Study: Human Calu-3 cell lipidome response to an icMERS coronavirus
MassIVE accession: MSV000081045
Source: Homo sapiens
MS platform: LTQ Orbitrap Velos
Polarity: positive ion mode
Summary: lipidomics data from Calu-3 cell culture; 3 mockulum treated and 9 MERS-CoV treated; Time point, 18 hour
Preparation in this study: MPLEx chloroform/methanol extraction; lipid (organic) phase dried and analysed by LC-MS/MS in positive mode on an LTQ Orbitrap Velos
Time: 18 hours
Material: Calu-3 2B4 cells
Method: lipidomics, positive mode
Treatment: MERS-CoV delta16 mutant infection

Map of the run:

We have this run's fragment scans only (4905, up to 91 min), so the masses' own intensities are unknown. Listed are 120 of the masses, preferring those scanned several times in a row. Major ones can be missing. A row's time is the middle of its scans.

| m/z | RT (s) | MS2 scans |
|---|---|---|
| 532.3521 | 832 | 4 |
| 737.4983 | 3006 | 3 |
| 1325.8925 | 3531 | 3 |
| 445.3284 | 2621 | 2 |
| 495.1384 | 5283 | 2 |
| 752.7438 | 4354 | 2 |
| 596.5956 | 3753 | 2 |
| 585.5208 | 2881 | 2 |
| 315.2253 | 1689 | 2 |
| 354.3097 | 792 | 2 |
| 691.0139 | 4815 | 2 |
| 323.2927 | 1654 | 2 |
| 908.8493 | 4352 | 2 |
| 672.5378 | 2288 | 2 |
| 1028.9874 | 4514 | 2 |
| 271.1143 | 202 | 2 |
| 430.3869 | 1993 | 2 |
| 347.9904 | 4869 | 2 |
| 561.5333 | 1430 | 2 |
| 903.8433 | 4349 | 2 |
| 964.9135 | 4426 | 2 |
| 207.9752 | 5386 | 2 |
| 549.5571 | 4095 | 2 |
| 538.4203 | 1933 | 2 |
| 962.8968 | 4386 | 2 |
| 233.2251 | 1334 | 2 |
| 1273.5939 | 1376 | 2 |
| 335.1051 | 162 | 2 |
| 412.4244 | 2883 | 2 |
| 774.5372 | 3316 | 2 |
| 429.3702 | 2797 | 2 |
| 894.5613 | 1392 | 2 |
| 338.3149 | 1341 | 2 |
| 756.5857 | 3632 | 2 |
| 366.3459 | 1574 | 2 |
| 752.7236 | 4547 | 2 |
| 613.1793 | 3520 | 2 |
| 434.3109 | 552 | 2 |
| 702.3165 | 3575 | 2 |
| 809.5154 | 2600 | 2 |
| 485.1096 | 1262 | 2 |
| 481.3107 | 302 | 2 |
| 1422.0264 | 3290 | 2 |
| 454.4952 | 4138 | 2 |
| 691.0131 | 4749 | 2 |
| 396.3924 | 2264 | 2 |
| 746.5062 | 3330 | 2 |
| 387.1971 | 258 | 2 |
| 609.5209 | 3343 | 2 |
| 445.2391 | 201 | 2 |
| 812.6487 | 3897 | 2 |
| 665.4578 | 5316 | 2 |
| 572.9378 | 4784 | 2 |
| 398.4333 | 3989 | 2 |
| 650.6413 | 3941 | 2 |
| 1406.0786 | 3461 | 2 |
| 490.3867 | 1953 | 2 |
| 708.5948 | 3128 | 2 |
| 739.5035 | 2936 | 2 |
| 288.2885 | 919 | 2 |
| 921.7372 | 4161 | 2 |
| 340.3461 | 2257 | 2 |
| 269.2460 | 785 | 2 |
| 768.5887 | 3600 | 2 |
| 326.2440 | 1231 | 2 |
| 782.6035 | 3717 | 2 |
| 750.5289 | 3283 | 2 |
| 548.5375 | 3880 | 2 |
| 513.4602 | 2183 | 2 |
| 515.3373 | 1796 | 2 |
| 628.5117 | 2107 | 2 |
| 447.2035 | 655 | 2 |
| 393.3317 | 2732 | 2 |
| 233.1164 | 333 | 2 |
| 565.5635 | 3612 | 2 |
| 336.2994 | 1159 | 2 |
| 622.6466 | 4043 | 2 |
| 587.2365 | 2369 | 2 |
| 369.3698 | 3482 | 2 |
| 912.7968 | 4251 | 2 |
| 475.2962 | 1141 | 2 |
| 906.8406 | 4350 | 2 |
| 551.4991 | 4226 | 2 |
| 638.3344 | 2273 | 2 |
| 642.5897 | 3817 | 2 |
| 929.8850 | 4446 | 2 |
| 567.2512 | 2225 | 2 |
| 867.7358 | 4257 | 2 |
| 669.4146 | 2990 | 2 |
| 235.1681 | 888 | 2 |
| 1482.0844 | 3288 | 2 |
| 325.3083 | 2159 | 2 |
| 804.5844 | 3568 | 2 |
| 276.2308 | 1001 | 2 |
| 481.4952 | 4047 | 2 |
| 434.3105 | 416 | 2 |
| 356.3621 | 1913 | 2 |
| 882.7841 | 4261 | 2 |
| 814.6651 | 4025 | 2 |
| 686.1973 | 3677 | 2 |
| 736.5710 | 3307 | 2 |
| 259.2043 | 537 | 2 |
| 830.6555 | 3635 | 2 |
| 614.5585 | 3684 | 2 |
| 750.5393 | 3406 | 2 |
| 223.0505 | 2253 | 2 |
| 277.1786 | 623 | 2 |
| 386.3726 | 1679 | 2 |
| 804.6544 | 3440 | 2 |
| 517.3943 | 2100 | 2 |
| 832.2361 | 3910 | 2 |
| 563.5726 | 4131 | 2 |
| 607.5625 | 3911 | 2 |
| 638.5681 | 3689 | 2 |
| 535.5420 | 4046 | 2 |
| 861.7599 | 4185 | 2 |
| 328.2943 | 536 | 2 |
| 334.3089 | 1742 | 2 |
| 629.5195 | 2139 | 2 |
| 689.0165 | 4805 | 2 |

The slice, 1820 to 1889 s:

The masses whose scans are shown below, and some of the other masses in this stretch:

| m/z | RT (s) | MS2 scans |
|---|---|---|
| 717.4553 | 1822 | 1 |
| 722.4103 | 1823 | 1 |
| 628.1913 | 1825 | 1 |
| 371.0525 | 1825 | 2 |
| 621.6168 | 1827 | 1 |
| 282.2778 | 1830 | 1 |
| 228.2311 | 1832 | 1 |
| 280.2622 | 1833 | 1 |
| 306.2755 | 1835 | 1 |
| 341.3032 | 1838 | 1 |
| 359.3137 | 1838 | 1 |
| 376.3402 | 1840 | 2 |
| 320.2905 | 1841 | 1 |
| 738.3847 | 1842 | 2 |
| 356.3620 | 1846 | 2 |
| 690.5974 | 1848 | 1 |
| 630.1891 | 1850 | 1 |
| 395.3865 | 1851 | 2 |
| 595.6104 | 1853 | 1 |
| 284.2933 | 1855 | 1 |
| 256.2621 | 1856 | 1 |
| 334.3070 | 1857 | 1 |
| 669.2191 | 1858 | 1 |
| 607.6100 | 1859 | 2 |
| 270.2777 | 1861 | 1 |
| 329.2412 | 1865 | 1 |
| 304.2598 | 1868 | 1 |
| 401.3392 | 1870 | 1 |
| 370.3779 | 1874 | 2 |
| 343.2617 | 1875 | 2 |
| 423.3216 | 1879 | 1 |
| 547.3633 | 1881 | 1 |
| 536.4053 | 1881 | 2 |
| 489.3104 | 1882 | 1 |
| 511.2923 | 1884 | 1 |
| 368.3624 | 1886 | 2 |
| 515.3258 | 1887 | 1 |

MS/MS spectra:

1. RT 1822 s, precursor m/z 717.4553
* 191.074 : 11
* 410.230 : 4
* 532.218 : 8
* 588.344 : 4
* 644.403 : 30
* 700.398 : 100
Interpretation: Tentative composition C42H61N4O6+. This scan alone may not settle the call. Much of the strong signal is not assigned to this ion.

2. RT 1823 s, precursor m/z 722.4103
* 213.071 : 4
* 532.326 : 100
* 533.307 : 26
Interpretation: Tentatively Antioxidant TH-1790, Cc1cc(C(C)(C)C)c(O)c(C)c1Cn1c(=O)n(Cc2c(C)cc(C(C)(C)C)c(O)c2C)c(=O)n(Cc2c(C)cc(C(C)(C)C)c(O)c2C)c1=O (C42H57N3O6, [M+Na]+). (p = 0.52). Likely class: Benzene and substituted derivatives. This scan alone may not settle the call.
Ranked candidates for C42H57N3O6 [M+Na]+:
- 0.52 Antioxidant TH-1790, Cc1cc(C(C)(C)C)c(O)c(C)c1Cn1c(=O)n(Cc2c(C)cc(C(C)(C)C)c(O)c2C)c(=O)n(Cc2c(C)cc(C(C)(C)C)c(O)c2C)c1=O
- 0.03 CCc1cc(Cn2c(=O)n(Cc3cc(CC)c(O)c(C(C)(C)C)c3)c(=O)n(Cc3cc(CC)c(O)c(C(C)(C)C)c3)c2=O)cc(C(C)(C)C)c1O
- 0.03 CC(C)c1cc(Cn2c(=O)n(Cc3cc(C(C)C)c(O)c(C(C)C)c3)c(=O)n(Cc3cc(C(C)C)c(O)c(C(C)C)c3)c2=O)cc(C(C)C)c1O
- 0.42 something else
Annotated peaks:
- m/z 532.326 C31H45N2NaO4+•

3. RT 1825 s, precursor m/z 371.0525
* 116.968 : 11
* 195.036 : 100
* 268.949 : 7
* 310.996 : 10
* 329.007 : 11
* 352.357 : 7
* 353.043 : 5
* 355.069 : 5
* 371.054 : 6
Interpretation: Reads as metal adduct ion. This scan alone may not settle the call. (p = 0.76)

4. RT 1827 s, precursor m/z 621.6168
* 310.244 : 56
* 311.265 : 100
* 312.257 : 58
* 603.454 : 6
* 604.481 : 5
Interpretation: Tentative composition C40H79N2O2+. What was isolated is the M+2 isotope of that ion.

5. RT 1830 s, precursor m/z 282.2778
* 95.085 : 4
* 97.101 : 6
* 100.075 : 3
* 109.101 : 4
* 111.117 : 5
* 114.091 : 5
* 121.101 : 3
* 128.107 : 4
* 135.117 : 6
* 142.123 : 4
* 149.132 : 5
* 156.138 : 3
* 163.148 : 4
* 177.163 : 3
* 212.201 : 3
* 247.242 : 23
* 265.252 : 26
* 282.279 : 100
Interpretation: A weak lead: FA 18:1 amide, C18H35NO, [M+H]+. (p = 0.61).
Annotated peaks:
- m/z 282.279 C18H36NO+ (precursor)
- m/z 265.252 C18H33O+ loss of NH3
- m/z 247.242 C18H31+ loss of H2O + NH3
- m/z 212.201 C13H26NO+ loss of C5H10
- m/z 156.138 C9H18NO+
- m/z 149.132 C11H17+
- m/z 142.123 C8H16NO+
- m/z 135.117 C10H15+
- m/z 128.107 C7H14NO+
- m/z 121.101 C9H13+
- m/z 114.091 C6H12NO+
- m/z 111.117 C8H15+
- m/z 109.101 C8H13+
- m/z 100.075 C5H10NO+
- m/z 97.101 C7H13+
- m/z 95.085 C7H11+

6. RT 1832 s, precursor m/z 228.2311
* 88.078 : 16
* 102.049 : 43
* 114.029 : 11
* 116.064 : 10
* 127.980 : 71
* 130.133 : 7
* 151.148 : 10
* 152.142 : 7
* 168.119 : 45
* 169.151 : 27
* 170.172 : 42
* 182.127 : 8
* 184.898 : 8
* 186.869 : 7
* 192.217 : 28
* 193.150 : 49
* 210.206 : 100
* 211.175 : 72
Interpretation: Tentative composition C14H30NO+. This scan alone may not settle the call. Much of the strong signal is not assigned to this ion.

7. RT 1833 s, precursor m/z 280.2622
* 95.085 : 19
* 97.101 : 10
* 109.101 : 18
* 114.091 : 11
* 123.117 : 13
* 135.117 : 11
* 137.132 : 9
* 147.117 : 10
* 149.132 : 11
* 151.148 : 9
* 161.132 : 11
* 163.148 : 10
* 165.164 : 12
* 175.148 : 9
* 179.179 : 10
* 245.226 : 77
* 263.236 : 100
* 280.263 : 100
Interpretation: A weak lead: FA 18:2 amide, C18H33NO, [M+H]+. (p = 0.66).
Annotated peaks:
- m/z 280.263 C18H34NO+ (precursor)
- m/z 263.236 C18H31O+ loss of NH3
- m/z 245.226 C18H29+ loss of H2O + NH3
- m/z 179.179 C13H23+
- m/z 165.164 C12H21+
- m/z 163.148 C12H19+
- m/z 151.148 C11H19+
- m/z 149.132 C11H17+
- m/z 147.117 C11H15+
- m/z 137.132 C10H17+
- m/z 135.117 C10H15+
- m/z 123.117 C9H15+
- m/z 114.091 C6H12NO+
- m/z 109.101 C8H13+
- m/z 97.101 C7H13+
- m/z 95.085 C7H11+

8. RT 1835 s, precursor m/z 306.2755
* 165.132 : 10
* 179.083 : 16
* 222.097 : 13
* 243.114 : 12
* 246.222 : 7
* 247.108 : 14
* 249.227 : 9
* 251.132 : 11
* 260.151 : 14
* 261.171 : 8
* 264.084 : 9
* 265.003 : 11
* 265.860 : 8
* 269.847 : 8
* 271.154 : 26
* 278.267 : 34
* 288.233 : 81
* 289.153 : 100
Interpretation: Tentative composition C18H37NNaO+. Another ion of the same compound would help confirm this. Much of the strong signal is not assigned to this ion.

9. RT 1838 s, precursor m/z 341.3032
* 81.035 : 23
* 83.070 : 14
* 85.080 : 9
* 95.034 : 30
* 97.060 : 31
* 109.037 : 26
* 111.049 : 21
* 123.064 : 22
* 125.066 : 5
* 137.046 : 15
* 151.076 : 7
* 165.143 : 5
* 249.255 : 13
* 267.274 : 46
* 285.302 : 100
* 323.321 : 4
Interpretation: Tentative composition C21H41O3+. This scan alone may not settle the call. Much of the strong signal is not assigned to this ion.

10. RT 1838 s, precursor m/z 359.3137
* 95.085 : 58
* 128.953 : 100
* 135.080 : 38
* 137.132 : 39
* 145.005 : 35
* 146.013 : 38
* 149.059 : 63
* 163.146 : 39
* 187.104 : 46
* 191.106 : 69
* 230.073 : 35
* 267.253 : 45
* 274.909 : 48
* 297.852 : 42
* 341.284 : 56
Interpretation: Tentative composition C21H43O4+.

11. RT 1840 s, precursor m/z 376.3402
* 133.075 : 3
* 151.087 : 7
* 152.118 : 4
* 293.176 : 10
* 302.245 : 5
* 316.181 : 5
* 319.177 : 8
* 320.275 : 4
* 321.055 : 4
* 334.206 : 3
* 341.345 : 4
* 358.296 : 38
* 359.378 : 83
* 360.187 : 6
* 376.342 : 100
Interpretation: Tentative composition C21H46NO4+. This scan alone may not settle the call. Much of the strong signal is not assigned to this ion.

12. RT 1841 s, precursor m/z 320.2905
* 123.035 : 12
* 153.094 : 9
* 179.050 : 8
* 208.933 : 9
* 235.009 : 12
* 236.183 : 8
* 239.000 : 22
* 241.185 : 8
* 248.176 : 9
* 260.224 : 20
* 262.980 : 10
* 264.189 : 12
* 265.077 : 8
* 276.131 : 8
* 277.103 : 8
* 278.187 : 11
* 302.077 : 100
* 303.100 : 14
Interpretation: Tentative composition C19H39NNaO+. Another ion of the same compound would help confirm this.

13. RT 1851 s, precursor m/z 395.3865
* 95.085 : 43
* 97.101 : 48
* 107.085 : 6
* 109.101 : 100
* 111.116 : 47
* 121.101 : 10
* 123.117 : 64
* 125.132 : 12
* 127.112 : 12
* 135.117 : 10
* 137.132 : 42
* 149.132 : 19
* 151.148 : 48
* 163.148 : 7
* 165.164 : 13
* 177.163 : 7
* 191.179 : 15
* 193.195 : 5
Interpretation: Ion C26H51O2+, likely [M+H]+ of C26H50O2; structure open. (p = 0.76).
Annotated peaks:
- m/z 193.195 C14H25+
- m/z 191.179 C14H23+
- m/z 177.163 C13H21+
- m/z 165.164 C12H21+
- m/z 163.148 C12H19+
- m/z 151.148 C11H19+
- m/z 149.132 C11H17+
- m/z 137.132 C10H17+
- m/z 135.117 C10H15+
- m/z 127.112 C8H15O+
- m/z 125.132 C9H17+
- m/z 123.117 C9H15+
- m/z 121.101 C9H13+
- m/z 111.116 C8H15+
- m/z 109.101 C8H13+
- m/z 107.085 C8H11+
- m/z 97.101 C7H13+
- m/z 95.085 C7H11+

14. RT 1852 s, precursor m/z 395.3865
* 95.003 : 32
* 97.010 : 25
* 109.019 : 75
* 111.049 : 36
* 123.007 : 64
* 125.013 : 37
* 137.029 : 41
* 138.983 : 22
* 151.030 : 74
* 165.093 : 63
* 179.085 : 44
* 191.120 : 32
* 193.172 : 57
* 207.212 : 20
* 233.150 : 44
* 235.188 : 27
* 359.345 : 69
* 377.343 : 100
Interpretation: Ion formula C26H51O2+; adduct and structure open. This scan alone may not settle the call. Much of the strong signal is not assigned to this ion.

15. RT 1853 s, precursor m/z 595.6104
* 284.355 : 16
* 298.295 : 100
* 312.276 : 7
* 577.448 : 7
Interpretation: Tentative composition C38H79N2O2+. This scan alone may not settle the call.

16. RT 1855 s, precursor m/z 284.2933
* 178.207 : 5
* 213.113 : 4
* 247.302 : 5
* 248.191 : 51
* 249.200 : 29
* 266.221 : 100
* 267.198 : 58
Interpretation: Tentative composition C18H38NO+. This scan alone may not settle the call. Much of the strong signal is not assigned to this ion.

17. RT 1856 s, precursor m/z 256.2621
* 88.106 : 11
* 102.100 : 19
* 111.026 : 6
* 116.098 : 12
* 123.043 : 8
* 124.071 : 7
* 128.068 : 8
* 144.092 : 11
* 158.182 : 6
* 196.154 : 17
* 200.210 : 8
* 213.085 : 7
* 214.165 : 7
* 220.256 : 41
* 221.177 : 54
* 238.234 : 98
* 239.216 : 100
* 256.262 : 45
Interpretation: Tentative composition C16H34NO+. This scan alone may not settle the call. Much of the strong signal is not assigned to this ion.

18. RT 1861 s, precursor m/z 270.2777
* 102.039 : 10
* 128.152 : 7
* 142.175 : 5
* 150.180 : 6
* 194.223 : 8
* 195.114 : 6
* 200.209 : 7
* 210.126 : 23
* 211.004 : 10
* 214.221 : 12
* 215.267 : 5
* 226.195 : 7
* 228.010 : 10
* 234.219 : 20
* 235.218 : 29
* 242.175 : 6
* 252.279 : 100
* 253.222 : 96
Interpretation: Tentative composition C17H36NO+. Much of the strong signal is not assigned to this ion.

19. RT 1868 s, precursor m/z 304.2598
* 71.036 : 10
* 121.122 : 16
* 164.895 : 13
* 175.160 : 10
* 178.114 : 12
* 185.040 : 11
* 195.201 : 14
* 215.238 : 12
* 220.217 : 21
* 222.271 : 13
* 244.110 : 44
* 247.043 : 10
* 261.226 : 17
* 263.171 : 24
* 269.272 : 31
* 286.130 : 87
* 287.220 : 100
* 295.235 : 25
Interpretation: Ion formula C18H35NNaO+; adduct and structure open. Another ion of the same compound would help confirm this.

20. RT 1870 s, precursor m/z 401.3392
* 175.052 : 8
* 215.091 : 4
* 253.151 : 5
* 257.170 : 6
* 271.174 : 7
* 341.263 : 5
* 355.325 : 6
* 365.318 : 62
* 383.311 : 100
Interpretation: Tentative composition C27H45O2+. This scan alone may not settle the call. Much of the strong signal is not assigned to this ion.

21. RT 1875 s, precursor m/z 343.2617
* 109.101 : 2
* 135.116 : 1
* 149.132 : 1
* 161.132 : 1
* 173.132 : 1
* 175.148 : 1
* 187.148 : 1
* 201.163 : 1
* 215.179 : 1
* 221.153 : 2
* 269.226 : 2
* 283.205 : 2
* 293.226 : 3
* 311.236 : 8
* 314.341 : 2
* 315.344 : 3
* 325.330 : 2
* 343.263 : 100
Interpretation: Ion formula C23H35O2+; adduct and structure open. (p = 0.94).
Annotated peaks:
- m/z 343.263 C23H35O2+ (precursor)
- m/z 311.236 C22H31O+ loss of CH4O
- m/z 293.226 C22H29+
- m/z 283.205 C20H27O+ loss of C3H8O
- m/z 269.226 C20H29+ loss of C3H6O2
- m/z 221.153 C14H21O2+
- m/z 215.179 C16H23+
- m/z 201.163 C15H21+
- m/z 187.148 C14H19+
- m/z 175.148 C13H19+
- m/z 173.132 C13H17+
- m/z 161.132 C12H17+
- m/z 149.132 C11H17+
- m/z 135.116 C10H15+
- m/z 109.101 C8H13+

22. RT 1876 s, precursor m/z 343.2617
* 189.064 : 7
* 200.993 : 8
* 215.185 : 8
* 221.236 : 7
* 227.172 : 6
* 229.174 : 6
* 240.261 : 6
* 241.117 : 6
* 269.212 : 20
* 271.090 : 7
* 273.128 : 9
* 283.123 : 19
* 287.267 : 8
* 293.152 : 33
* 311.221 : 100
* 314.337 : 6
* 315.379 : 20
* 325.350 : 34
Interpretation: Ion formula C23H35O2+; adduct and structure open. This scan alone may not settle the call. Much of the strong signal is not assigned to this ion.

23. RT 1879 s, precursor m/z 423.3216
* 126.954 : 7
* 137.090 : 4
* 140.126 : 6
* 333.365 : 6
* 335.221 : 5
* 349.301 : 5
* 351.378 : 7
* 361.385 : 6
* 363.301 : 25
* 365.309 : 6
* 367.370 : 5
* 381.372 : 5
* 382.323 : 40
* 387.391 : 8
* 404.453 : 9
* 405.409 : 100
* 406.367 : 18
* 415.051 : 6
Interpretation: Tentative composition C27H44NaO2+. Another ion of the same compound would help confirm this.

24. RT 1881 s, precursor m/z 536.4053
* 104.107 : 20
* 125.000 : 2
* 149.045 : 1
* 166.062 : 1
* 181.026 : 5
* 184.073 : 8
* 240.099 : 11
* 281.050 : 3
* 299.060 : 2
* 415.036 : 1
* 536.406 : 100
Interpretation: Ion C28H59NO6P+, likely [M+H]+ of C28H58NO6P; structure open. (p = 0.98). Likely class: Glycerophospholipids.
Annotated peaks:
- m/z 536.406 C28H59NO6P+ (precursor)
- m/z 240.099 C8H19NO5P+
- m/z 184.073 C5H15NO4P+
- m/z 181.026 C5H10O5P+
- m/z 166.062 C5H13NO3P+
- m/z 125.000 C2H6O4P+
- m/z 104.107 C5H14NO+

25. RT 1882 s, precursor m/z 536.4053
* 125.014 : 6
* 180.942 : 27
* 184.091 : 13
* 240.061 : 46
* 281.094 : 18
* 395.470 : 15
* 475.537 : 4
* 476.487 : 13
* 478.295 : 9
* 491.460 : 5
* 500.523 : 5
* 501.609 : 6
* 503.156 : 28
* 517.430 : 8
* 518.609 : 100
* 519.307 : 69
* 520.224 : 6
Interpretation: Ion formula C28H59NO6P+; adduct and structure open. This scan alone may not settle the call.

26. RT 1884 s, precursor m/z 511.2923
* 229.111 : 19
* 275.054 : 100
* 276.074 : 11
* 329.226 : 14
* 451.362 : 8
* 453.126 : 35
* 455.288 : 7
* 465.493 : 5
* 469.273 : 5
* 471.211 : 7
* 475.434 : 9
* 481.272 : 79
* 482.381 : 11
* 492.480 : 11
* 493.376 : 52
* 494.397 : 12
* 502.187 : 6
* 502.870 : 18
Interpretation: Ion formula C29H45NaO4P+; adduct and structure open. Another ion of the same compound would help confirm this.

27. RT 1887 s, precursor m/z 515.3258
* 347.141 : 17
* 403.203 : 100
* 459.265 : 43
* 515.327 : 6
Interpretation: Ion C31H48O4P+, likely [M+H]+ of C31H47O4P; structure open. (p = 0.85).
Annotated peaks:
- m/z 515.327 C31H48O4P+ (precursor)
- m/z 459.265 C27H40O4P+ loss of C4H8
- m/z 403.203 C23H32O4P+
- m/z 347.141 C19H24O4P+

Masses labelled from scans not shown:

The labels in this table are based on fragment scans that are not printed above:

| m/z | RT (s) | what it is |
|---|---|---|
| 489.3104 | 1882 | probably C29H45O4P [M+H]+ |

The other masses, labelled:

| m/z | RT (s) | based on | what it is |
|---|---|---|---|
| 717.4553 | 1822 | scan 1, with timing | probably [M+NH4]+ of the molecule that gives 722.4103 (tentatively Antioxidant TH-1790), usually a lab contaminant |
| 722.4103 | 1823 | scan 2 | tentatively Antioxidant TH-1790, C42H57N3O6 [M+Na]+, usually a lab contaminant |
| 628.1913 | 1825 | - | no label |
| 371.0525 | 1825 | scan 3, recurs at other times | probably a metal adduct ion (perhaps background, or a peak's tail) |
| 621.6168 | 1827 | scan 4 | perhaps an isotope peak of C40H79N2O2+ |
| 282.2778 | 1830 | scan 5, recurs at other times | tentatively FA 18:1 amide, C18H35NO [M+H]+, usually a lab contaminant (perhaps background, or a peak's tail) |
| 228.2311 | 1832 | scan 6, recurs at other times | tentatively C14H30NO+ (the spectrum may be mixed) (perhaps background, or a peak's tail) |
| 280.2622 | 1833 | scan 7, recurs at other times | tentatively FA 18:2 amide, C18H33NO [M+H]+ (perhaps background, or a peak's tail) |
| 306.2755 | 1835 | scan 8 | tentatively C18H37NNaO+ (the spectrum may be mixed) |
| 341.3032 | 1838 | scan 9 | tentatively C21H41O3+ (the spectrum may be mixed) |
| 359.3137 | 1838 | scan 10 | tentatively C21H43O4+ |
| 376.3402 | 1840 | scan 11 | tentatively C21H46NO4+ (the spectrum may be mixed) |
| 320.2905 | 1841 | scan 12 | tentatively C19H39NNaO+ |
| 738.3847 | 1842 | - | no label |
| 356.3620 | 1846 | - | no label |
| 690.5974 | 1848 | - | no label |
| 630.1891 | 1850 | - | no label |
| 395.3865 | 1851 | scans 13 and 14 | probably C26H50O2 [M+H]+ |
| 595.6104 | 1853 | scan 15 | tentatively C38H79N2O2+ |
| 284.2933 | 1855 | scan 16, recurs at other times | tentatively C18H38NO+ (the spectrum may be mixed) (perhaps background, or a peak's tail) |
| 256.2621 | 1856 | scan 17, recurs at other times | tentatively C16H34NO+ (the spectrum may be mixed) (perhaps background, or a peak's tail) |
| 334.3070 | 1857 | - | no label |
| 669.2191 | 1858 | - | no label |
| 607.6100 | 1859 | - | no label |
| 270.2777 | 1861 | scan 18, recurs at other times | tentatively C17H36NO+ (the spectrum may be mixed) (perhaps background, or a peak's tail) |
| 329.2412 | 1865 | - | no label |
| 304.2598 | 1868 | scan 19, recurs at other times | probably C18H35NNaO+ (perhaps background, or a peak's tail) |
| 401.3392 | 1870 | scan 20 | tentatively C27H45O2+ (the spectrum may be mixed) |
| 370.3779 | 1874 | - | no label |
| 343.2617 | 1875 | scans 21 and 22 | C23H35O2+ |
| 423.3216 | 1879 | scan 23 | tentatively C27H44NaO2+ |
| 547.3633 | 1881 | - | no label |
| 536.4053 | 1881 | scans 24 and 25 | probably C28H58NO6P [M+H]+ |
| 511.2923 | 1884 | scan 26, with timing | probably [M+Na]+ of the molecule that gives 489.3104 (C29H45O4P) |
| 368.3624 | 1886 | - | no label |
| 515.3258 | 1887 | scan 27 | probably C31H47O4P [M+H]+ |

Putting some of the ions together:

- At 1823 s, 2 masses probably come from one molecule, tentatively Antioxidant TH-1790 (C42H57N3O6), usually a lab contaminant: 722.4103 [M+Na]+ and 717.4553 [M+NH4]+.
- At 1882 s, 2 masses probably come from one molecule, C29H45O4P: 489.3104 [M+H]+ and 511.2923 [M+Na]+.